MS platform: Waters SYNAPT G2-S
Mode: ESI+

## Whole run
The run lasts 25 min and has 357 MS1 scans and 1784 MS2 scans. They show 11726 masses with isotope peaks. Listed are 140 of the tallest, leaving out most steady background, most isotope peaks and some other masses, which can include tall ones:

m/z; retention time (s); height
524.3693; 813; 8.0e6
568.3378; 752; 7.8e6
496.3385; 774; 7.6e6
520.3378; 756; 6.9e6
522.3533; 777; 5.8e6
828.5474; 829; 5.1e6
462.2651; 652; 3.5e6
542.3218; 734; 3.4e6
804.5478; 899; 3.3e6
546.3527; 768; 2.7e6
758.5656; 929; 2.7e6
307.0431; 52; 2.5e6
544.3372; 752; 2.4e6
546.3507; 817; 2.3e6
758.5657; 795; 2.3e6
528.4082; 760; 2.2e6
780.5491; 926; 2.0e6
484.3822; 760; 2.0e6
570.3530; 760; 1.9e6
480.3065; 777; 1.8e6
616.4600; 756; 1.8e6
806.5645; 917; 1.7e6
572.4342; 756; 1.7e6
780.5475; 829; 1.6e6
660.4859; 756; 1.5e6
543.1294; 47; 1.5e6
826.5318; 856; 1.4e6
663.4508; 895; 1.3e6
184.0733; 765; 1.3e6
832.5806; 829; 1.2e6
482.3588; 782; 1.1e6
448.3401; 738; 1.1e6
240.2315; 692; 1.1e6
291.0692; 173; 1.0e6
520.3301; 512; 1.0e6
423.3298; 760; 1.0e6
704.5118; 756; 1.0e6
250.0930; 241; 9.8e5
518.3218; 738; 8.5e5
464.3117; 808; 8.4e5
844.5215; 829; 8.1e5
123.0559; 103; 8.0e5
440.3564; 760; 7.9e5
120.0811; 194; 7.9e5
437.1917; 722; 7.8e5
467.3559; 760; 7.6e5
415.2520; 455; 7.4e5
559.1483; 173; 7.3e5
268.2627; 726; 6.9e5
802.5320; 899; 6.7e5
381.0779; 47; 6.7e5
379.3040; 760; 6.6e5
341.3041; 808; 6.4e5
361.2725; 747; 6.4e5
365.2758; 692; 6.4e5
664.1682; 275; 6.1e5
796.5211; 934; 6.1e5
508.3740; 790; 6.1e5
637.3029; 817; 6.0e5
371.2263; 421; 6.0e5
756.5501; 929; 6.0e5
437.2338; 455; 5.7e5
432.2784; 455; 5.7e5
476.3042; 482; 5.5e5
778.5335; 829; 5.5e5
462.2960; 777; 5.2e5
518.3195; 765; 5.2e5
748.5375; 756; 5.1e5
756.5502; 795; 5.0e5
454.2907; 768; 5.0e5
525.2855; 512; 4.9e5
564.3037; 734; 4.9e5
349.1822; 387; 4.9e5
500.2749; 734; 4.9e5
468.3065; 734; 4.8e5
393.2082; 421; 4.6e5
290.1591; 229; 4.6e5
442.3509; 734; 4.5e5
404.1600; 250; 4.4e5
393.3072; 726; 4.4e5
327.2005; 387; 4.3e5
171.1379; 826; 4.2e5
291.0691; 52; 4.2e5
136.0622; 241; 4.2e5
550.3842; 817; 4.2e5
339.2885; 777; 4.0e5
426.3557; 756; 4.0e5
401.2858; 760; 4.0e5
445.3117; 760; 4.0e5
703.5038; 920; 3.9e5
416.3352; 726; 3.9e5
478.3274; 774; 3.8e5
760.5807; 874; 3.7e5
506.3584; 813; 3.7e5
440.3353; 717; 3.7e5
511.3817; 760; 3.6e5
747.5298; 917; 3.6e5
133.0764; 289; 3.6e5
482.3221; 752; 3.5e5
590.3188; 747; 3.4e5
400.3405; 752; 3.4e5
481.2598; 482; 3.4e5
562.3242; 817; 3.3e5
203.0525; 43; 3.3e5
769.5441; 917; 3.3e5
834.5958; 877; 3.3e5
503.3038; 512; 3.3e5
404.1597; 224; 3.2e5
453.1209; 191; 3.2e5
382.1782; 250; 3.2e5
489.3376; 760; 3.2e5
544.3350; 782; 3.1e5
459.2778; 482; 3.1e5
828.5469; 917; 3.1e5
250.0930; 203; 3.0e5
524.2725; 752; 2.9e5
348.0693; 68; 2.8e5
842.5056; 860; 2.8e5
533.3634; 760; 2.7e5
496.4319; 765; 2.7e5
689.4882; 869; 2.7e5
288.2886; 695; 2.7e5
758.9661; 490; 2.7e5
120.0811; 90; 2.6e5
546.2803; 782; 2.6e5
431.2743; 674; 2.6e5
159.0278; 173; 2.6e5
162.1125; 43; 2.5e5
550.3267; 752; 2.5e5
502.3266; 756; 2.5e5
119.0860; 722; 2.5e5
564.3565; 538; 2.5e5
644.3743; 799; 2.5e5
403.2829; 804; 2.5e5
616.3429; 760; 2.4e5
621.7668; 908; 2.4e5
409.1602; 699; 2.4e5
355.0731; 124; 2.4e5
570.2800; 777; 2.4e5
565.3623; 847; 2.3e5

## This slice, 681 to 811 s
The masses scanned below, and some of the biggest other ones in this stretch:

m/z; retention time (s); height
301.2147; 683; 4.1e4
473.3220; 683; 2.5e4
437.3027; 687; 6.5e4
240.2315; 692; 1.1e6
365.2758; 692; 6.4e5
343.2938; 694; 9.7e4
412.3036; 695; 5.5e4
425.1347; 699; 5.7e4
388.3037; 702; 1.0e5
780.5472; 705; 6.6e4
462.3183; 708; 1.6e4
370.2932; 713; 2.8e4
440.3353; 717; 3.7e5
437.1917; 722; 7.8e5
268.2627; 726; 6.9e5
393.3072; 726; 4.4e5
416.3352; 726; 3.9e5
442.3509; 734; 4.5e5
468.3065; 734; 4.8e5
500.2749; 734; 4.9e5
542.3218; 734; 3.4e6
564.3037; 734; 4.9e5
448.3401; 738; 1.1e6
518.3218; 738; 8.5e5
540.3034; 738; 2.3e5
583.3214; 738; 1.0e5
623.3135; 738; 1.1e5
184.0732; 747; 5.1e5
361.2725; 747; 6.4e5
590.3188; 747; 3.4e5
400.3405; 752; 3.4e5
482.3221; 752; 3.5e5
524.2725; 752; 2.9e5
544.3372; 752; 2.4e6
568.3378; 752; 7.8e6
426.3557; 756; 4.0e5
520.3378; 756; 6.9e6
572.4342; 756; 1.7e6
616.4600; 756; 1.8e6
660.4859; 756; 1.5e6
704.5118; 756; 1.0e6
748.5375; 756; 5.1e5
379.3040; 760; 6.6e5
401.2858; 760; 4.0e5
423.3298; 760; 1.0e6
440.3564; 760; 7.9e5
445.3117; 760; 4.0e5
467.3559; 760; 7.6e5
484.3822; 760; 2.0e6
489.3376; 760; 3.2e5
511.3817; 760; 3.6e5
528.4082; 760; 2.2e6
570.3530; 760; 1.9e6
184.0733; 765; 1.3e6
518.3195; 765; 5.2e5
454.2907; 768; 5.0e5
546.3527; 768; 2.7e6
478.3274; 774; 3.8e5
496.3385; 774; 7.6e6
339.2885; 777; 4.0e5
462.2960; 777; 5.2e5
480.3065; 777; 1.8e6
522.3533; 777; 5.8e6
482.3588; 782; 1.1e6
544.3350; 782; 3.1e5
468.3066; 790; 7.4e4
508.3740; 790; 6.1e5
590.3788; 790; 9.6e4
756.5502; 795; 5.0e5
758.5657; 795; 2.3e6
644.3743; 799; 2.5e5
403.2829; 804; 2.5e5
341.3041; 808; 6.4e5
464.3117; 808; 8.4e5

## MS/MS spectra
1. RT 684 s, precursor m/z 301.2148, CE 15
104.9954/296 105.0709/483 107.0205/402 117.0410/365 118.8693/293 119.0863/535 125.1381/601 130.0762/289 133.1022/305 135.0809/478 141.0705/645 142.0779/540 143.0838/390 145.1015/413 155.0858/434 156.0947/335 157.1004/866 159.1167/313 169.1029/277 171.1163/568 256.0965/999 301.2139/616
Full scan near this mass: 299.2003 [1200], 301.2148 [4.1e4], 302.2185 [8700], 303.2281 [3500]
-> By mass alone: 171.1163 C13H15+, 159.1167 C12H15+, 155.0858 C12H11+, 145.1015 C11H13+, 135.0809 C9H11O+, 119.0863 C9H11+.

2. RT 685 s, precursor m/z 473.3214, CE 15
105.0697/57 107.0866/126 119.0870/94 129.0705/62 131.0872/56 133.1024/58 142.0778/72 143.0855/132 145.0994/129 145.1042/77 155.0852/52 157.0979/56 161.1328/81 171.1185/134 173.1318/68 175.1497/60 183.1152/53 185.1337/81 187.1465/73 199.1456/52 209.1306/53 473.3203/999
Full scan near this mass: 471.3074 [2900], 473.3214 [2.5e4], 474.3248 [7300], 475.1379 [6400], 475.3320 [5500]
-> By mass alone: 173.1318 C13H17+, 161.1328 C12H17+, 155.0852 C12H11+, 143.0855 C11H11+, 129.0705 C10H9+, 105.0697 C8H9+.

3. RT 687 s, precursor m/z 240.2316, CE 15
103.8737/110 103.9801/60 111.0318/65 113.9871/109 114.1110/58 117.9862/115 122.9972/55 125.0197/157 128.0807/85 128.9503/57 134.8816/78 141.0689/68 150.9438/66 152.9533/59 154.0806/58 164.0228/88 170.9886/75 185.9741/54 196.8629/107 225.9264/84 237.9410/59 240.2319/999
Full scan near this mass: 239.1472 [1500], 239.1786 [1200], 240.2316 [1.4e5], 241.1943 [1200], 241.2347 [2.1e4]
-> Ion formula C15H30NO+; adduct and structure open. A better scan would help confirm this.

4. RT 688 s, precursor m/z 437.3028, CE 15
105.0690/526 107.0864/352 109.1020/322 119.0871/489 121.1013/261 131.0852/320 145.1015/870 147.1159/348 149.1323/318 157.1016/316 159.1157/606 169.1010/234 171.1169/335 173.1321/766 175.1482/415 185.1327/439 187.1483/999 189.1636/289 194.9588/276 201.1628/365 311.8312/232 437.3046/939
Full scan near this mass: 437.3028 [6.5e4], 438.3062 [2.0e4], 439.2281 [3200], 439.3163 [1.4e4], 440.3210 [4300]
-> Ion formula C29H41O3+; adduct and structure open.
Peaks: 105.0690: C8H9+; 107.0864: C8H11+; 109.1020: C8H13+; 121.1013: C9H13+; 131.0852: C10H11+; 145.1015: C11H13+; 149.1323: C11H17+; 157.1016: C12H13+; 169.1010: C13H13+; 171.1169: C13H15+; 173.1321: C13H17+; 175.1482: C13H19+; 185.1327: C14H17+; 187.1483: C14H19+; 189.1636: C14H21+; 437.3046: precursor

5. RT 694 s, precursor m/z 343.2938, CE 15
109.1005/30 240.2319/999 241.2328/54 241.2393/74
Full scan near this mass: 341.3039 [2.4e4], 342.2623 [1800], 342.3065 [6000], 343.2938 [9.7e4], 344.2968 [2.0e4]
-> Ion formula C19H39N2O3+; adduct and structure open. Likely class: Carboxylic acids and derivatives.
Peaks: 240.2319: C15H30NO+

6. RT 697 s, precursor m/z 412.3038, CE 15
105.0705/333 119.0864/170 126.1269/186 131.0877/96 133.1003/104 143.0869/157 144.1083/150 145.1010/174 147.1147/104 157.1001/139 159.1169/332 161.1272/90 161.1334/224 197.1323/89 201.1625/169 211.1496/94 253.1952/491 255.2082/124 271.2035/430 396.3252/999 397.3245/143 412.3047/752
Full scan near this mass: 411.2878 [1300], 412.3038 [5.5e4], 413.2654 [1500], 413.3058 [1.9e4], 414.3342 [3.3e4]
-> Best ion formula, uncertain: C23H42NO5+. The call may need more than this one scan.

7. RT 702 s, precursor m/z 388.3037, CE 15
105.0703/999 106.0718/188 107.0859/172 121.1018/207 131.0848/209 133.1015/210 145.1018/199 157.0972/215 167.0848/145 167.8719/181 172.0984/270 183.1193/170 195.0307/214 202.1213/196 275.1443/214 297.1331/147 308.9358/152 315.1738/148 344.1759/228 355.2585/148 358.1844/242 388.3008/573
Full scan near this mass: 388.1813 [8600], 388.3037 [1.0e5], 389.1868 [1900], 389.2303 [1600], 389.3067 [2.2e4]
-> By mass alone: 157.0972 C7H13N2O2+, 145.1018 C11H13+, 133.1015 C10H13+, 121.1018 C9H13+, 107.0859 C8H11+, 105.0703 C8H9+. Tentative formulas, best first: C21H42NO5+, score 0.21.

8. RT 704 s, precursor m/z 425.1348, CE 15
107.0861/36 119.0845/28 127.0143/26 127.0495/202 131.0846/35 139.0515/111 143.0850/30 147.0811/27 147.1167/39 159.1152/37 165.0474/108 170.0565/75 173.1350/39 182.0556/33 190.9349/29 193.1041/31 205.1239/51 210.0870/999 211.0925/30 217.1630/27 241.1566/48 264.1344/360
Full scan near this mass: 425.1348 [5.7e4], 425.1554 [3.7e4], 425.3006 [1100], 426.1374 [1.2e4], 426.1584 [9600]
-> Best ion formula, uncertain: C22H26KO6+. Another ion of the same compound would help confirm this.

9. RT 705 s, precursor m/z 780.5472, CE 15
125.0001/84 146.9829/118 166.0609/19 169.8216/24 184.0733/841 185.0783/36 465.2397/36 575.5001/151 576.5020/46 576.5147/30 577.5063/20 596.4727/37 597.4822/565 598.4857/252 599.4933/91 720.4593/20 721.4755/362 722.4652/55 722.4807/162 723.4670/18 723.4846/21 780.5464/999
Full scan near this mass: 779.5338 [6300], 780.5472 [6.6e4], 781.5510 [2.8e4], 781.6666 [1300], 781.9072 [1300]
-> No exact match. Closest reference: PC 36:1 ([M+Na]+ 810.5983), shifted by -30.0470 (-C2H6). So [M+Na]+ of C42H80NO8P. The link is tentative.
Peaks: 146.9829: C2H5NaO4P+; 575.5001: C35H68NaO4+; 721.4755: C39H71NaO8P+; 780.5464: precursor

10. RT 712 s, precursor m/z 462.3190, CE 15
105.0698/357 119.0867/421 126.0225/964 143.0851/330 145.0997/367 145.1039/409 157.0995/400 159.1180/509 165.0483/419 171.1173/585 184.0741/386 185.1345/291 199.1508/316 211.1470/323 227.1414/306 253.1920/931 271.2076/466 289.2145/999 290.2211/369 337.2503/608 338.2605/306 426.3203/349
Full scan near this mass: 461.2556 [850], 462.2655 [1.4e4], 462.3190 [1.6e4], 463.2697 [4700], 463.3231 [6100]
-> By mass alone: 171.1173 C13H15+, 143.0851 C11H11+, 105.0698 C8H9+. The spectrum may be mixed.

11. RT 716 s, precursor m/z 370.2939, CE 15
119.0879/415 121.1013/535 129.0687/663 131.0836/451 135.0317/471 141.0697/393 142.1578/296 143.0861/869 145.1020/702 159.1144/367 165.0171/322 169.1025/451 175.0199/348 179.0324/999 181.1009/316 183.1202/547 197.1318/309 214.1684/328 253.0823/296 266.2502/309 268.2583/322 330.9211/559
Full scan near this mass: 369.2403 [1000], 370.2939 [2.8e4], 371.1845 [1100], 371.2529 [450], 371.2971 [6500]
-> By mass alone: 145.1020 C11H13+, 143.0861 C11H11+, 141.0697 C11H9+, 121.1013 C9H13+.

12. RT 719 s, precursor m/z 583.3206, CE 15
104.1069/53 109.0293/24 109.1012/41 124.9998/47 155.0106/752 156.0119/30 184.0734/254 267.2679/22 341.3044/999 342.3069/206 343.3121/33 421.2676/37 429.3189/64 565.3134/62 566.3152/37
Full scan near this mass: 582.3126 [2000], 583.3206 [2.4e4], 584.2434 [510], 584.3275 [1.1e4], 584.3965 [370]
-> Probably LPI 18:0, C27H53O12P, as [M+H-H2O]+.
Peaks: 109.1012: C8H13+; 124.9998: C2H6O4P+; 155.0106: C3H8O5P+; 341.3044: C21H41O3+; 565.3134: C27H50O10P+

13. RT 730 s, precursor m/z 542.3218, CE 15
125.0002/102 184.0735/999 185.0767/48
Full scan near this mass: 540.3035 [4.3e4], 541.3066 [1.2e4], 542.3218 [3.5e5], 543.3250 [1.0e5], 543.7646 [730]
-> Probably LPC 20:5, C28H48NO7P, as [M+H]+.
Peaks: 125.0002: C2H6O4P+; 184.0735: C5H15NO4P+

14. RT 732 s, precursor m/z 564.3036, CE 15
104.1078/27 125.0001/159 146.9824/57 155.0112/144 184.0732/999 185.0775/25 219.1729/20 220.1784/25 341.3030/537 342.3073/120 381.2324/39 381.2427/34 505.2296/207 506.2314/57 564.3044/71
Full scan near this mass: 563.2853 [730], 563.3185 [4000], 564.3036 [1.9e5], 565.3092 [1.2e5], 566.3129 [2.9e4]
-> Appears at about the same time as scan 13, and together they fit one molecule, C28H48NO7P, as [M+H]+ there and [M+Na]+ here. So this ion is probably C28H48NNaO7P+.
Peaks: 146.9824: C2H5NaO4P+; 564.3044: precursor

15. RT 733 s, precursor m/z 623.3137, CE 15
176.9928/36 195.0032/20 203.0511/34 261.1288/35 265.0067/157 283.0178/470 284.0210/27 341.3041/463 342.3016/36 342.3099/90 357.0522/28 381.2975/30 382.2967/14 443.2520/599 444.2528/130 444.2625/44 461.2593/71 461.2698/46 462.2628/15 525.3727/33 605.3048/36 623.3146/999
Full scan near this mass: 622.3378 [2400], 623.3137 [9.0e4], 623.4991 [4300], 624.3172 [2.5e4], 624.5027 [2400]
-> Lipid LPI 18:0 (C27H53O12P, [M+Na]+); chains and positions are not fixed.
Peaks: 176.9928: C3H7NaO5P+; 261.1288: C19H17O+; 283.0178: C6H13NaO9P+; 341.3041: C21H41O3+; 381.2975: C21H42NaO4+; 443.2520: C21H41NaO6P+; 605.3048: C27H51NaO11P+; 623.3146: precursor

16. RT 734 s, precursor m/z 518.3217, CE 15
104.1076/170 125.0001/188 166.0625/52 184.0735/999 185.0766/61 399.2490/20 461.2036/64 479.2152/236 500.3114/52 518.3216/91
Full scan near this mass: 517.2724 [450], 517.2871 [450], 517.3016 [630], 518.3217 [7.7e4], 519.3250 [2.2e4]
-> Fragments are those of a lysophosphatidylcholine. Mass fits LPC 18:3, C26H48NO7P, as [M+H]+. Double-bond position and branching are not determined.
Peaks: 104.1076: C5H14NO+; 125.0001: C2H6O4P+; 166.0625: C5H13NO3P+; 184.0735: C5H15NO4P+; 518.3216: precursor

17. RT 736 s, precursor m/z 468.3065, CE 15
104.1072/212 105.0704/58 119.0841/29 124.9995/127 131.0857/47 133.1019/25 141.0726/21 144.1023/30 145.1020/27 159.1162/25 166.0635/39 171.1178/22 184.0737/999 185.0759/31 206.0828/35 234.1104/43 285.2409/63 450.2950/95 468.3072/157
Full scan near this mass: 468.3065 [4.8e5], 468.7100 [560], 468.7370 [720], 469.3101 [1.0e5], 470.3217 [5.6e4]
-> lysophosphatidylcholine; LPC 14:0; C22H46NO7P; [M+H]+. The spectrum gives chain length, not branching or attachment site.
Peaks: 104.1072: C5H14NO+; 105.0704: C8H9+; 124.9995: C2H6O4P+; 131.0857: C10H11+; 184.0737: C5H15NO4P+; 468.3072: precursor

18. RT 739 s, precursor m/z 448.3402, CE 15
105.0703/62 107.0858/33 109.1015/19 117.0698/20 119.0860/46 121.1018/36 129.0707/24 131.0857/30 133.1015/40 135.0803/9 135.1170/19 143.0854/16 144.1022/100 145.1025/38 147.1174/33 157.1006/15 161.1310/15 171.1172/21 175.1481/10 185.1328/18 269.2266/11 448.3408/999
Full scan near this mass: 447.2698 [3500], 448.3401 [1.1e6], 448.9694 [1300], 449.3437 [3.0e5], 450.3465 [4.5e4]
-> Ion formula C27H46NO4+; adduct and structure open.
Peaks: 105.0703: C8H9+; 107.0858: C8H11+; 109.1015: C8H13+; 117.0698: C9H9+; 119.0860: C9H11+; 121.1018: C9H13+; 129.0707: C10H9+; 131.0857: C10H11+; 133.1015: C10H13+; 135.0803: C9H11O+; 135.1170: C10H15+; 143.0854: C11H11+; 144.1022: C7H14NO2+; 147.1174: C11H15+; 157.1006: C12H13+; 171.1172: C13H15+; 175.1481: C13H19+; 185.1328: C14H17+; 269.2266: C20H29+; 448.3408: precursor

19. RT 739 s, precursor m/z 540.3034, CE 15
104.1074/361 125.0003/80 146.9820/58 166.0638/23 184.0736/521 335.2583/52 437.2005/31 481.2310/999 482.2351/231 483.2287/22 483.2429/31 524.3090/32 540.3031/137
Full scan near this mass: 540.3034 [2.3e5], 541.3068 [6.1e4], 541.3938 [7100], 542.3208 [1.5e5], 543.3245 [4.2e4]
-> Comes out with scan 16, and together they fit one molecule, C26H48NO7P, as [M+H]+ there and [M+Na]+ here. Lipid LPC 18:3 (C26H48NO7P, [M+Na]+); chains and positions are not fixed.
Peaks: 104.1074: C5H14NO+; 146.9820: C2H5NaO4P+; 335.2583: C21H35O3+; 481.2310: C23H39NaO7P+; 540.3031: precursor

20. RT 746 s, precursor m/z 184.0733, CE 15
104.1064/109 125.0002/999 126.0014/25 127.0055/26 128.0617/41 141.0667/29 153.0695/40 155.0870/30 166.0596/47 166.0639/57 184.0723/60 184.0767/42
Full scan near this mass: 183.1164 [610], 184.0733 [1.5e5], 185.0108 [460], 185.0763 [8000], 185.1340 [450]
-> Best ion formula, uncertain: C5H15NO4P+. A better scan would help confirm this.
Peaks: 104.1064: C5H14NO+; 125.0002: C2H6O4P+; 184.0723: precursor

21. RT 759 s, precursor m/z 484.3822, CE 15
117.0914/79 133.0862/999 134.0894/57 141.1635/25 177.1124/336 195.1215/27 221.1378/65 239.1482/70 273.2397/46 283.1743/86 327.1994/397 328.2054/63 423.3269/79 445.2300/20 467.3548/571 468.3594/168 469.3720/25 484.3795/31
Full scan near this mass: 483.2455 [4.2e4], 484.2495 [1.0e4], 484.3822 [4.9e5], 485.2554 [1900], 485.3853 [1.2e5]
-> [M+NH4]+ of C24H50O8; a weak lead is CCCCCCCCCCOCCOCCOCCOCCOCCOCCOCCO or something close to it. Likely class: Organooxygen compounds. A better scan would help confirm this.
Peaks: 117.0914: C6H13O2+; 133.0862: C6H13O3+; 177.1124: C8H17O4+; 221.1378: C10H21O5+; 239.1482: C10H23O6+; 283.1743: C12H27O7+; 484.3795: precursor

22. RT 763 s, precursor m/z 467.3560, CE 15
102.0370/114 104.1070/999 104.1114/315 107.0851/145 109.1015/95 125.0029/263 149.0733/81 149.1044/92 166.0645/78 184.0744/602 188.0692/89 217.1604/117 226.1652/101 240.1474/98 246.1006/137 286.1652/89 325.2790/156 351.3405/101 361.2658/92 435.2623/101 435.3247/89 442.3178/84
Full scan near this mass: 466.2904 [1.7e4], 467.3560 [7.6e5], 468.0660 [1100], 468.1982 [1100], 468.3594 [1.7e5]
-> Appears at about the same time as scan 21, and the two masses fit one molecule, C24H50O8, as [M+NH4]+ there and [M+H]+ here. Without that clue: By mass alone: 109.1015 C8H13+, 107.0851 C8H11+, 104.1070 C5H14NO+. Commonly read as 104.1070 (choline), though other structures fit.

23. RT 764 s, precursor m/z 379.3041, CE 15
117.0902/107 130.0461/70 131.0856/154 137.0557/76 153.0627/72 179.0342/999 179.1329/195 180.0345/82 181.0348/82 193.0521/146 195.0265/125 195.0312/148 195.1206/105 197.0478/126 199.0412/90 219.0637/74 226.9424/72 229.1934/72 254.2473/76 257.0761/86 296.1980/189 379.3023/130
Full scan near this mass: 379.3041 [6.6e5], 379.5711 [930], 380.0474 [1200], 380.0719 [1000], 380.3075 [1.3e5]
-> By mass alone: 131.0856 C10H11+.

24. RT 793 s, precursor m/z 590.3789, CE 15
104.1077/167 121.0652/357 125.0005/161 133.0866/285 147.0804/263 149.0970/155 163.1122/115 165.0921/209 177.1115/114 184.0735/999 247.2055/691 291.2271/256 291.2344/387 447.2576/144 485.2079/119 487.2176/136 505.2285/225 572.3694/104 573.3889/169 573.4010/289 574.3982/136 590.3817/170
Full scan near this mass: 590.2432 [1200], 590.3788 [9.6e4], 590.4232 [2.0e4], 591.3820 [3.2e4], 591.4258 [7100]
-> Ion C30H57NO8P+, likely [M+H]+ of C30H56NO8P; structure open. Likely class: Glycerophospholipids.
Candidates for C30H56NO8P [M+H]+, with the chance of each: CCCCCc1oc(CCCCCCCCCCC(=O)OC(CO)COP(=O)([O-])OCC[N+](C)(C)C)c(C)c1C (in silico), p=0.07; something else, p=0.93
Peaks: 104.1077: C5H14NO+; 121.0652: C8H9O+; 125.0005: C2H6O4P+; 147.0804: C10H11O+; 149.0970: C10H13O+; 163.1122: C11H15O+; 165.0921: C10H13O2+; 184.0735: C5H15NO4P+; 247.2055: C17H27O+; 572.3694: C30H55NO7P+; 590.3817: precursor

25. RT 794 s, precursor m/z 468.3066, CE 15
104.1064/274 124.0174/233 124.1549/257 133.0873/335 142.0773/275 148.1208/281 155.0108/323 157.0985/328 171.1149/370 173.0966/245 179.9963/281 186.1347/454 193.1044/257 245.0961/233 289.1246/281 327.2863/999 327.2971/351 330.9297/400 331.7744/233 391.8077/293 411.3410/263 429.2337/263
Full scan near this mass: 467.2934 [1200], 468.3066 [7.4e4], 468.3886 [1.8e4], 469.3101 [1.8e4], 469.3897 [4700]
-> Best ion formula, uncertain: C22H47NO7P+.

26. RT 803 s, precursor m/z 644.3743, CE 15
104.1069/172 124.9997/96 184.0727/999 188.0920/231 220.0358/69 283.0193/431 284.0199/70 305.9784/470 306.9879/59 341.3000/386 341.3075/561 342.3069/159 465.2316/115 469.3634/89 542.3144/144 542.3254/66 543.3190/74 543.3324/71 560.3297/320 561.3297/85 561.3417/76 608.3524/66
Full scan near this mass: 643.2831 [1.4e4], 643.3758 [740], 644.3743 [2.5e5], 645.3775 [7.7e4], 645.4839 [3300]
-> Ion formula C29H59NO12P+; adduct and structure open. A better scan would help confirm this.

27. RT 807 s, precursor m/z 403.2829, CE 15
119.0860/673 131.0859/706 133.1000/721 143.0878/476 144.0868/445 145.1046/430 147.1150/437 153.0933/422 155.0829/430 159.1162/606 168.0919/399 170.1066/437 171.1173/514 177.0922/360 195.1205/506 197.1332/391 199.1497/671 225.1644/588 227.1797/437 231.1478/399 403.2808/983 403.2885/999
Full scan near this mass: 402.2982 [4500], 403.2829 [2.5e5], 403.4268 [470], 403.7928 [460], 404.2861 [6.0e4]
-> Best ion formula, uncertain: C25H39O4+. Some main peaks are unassigned, so the spectrum may be mixed.

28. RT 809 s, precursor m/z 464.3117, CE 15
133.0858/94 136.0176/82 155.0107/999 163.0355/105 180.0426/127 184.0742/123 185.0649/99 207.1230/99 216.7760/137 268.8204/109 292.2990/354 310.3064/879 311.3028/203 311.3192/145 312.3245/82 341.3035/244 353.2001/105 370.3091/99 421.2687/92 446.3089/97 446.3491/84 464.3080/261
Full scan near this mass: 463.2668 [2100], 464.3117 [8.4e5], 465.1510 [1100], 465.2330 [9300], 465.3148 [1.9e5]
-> Best ion formula, uncertain: C23H47NO6P+.

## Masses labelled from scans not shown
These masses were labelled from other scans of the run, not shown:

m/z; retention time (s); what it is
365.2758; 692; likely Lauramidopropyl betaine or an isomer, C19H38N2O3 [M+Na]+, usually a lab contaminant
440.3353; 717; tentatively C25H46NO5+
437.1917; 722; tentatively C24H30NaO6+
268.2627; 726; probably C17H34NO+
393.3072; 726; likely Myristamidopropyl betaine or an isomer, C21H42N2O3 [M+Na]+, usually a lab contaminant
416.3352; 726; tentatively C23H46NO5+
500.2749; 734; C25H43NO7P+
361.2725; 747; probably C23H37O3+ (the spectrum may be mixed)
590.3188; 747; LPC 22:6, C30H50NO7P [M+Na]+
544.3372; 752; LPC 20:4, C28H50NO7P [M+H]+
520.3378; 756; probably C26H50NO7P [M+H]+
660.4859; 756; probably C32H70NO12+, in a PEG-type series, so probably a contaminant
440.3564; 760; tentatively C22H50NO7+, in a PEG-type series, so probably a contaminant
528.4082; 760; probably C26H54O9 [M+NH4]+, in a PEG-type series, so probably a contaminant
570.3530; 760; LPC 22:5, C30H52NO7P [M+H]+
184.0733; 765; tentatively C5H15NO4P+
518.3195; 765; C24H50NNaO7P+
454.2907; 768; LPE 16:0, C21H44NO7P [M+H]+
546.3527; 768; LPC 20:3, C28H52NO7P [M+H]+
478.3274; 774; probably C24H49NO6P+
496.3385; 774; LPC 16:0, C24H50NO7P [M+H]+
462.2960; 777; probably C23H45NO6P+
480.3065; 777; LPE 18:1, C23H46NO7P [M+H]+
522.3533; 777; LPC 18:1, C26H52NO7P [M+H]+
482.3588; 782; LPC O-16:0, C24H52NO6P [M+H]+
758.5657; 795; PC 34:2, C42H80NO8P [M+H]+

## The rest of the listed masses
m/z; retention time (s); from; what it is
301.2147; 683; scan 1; unknown
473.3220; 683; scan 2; unknown
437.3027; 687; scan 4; C29H41O3+
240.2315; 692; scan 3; probably C15H30NO+
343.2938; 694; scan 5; C19H39N2O3+
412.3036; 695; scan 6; tentatively C23H42NO5+
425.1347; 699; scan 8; tentatively C22H26KO6+
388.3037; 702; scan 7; unknown
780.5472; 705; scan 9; probably C42H80NO8P [M+Na]+
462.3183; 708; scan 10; unknown
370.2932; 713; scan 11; unknown
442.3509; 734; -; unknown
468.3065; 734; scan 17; LPC 14:0, C22H46NO7P [M+H]+
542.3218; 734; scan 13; likely LPC 20:5, C28H48NO7P [M+H]+
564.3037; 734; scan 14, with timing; probably [M+Na]+ of the molecule that gives 542.3218 (likely LPC 20:5)
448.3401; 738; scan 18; C27H46NO4+
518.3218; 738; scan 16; LPC 18:3, C26H48NO7P [M+H]+
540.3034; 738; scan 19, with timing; probably [M+Na]+ of the molecule that gives 518.3218 (LPC 18:3)
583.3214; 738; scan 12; likely LPI 18:0, C27H53O12P [M+H-H2O]+
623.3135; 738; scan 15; LPI 18:0, C27H53O12P [M+Na]+
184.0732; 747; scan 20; tentatively C5H15NO4P+
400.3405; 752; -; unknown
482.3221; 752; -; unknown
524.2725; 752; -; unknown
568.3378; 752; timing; probably [M+H]+ of the molecule that gives 590.3188 (LPC 22:6)
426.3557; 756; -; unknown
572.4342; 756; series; probably a PEG-type polymer or detergent, in a series 44.026 Da apart in neutral mass
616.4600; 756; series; probably a PEG-type polymer or detergent, in a series 44.026 Da apart in neutral mass
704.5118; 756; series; probably a PEG-type polymer or detergent, in a series 44.026 Da apart in neutral mass
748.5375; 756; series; probably a PEG-type polymer or detergent, in a series 44.026 Da apart in neutral mass
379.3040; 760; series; probably a PEG-type polymer or detergent, in a series 44.026 Da apart in neutral mass
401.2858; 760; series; probably a PEG-type polymer or detergent, in a series 44.026 Da apart in neutral mass
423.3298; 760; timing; probably [M+H]+ of the molecule that gives 440.3564 (tentatively C22H46O7), in a PEG-type series, so probably a contaminant
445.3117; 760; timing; probably [M+Na]+ of the molecule that gives 440.3564 (tentatively C22H46O7), in a PEG-type series, so probably a contaminant
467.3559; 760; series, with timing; probably [M+H]+ of the molecule that gives 484.3822 (tentatively CCCCCCCCCCOCCOCCOCCOCCOCCOCCOCCO or an isomer), usually a lab contaminant
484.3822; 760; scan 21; tentatively CCCCCCCCCCOCCOCCOCCOCCOCCOCCOCCO or an isomer, C24H50O8 [M+NH4]+, usually a lab contaminant
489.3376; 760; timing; probably [M+Na]+ of the molecule that gives 484.3822 (tentatively CCCCCCCCCCOCCOCCOCCOCCOCCOCCOCCO or an isomer), usually a lab contaminant
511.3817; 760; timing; probably [M+H]+ of the molecule that gives 528.4082 (C26H54O9), in a PEG-type series, so probably a contaminant
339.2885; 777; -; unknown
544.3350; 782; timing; probably [M+Na]+ of the molecule that gives 522.3533 (LPC 18:1)
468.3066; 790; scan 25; tentatively C22H47NO7P+
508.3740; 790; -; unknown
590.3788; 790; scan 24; probably C30H56NO8P [M+H]+
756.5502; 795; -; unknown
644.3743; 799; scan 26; probably C29H59NO12P+
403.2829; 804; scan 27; tentatively C25H39O4+ (the spectrum may be mixed)
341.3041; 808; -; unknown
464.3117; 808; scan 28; tentatively C23H47NO6P+

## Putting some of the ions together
- At 734 s, 2 masses probably come from one molecule, likely LPC 20:5 (C28H48NO7P): 542.3218 [M+H]+ and 564.3037 [M+Na]+.
- At 738 s, 2 masses probably come from one molecule, LPC 18:3 (C26H48NO7P): 518.3218 [M+H]+ and 540.3034 [M+Na]+.
- At 747 s, 2 masses probably come from one molecule, LPC 22:6 (C30H50NO7P): 590.3188 [M+Na]+ and 568.3378 [M+H]+.
- At 760 s, 3 masses probably come from one molecule, tentatively CCCCCCCCCCOCCOCCOCCOCCOCCOCCOCCO or an isomer (C24H50O8), usually a lab contaminant: 484.3822 [M+NH4]+, 467.3559 [M+H]+ and 489.3376 [M+Na]+.
- At 760 s, 2 masses probably come from one molecule, C26H54O9, in a PEG-type series, so probably a contaminant: 528.4082 [M+NH4]+ and 511.3817 [M+H]+.
- At 760 s, 3 masses probably come from one molecule, C22H46O7, in a PEG-type series, so probably a contaminant: 440.3564 [M+NH4]+, 423.3298 [M+H]+ and 445.3117 [M+Na]+.
- At 777 s, 2 masses probably come from one molecule, LPC 18:1 (C26H52NO7P): 522.3533 [M+H]+ and 544.3350 [M+Na]+.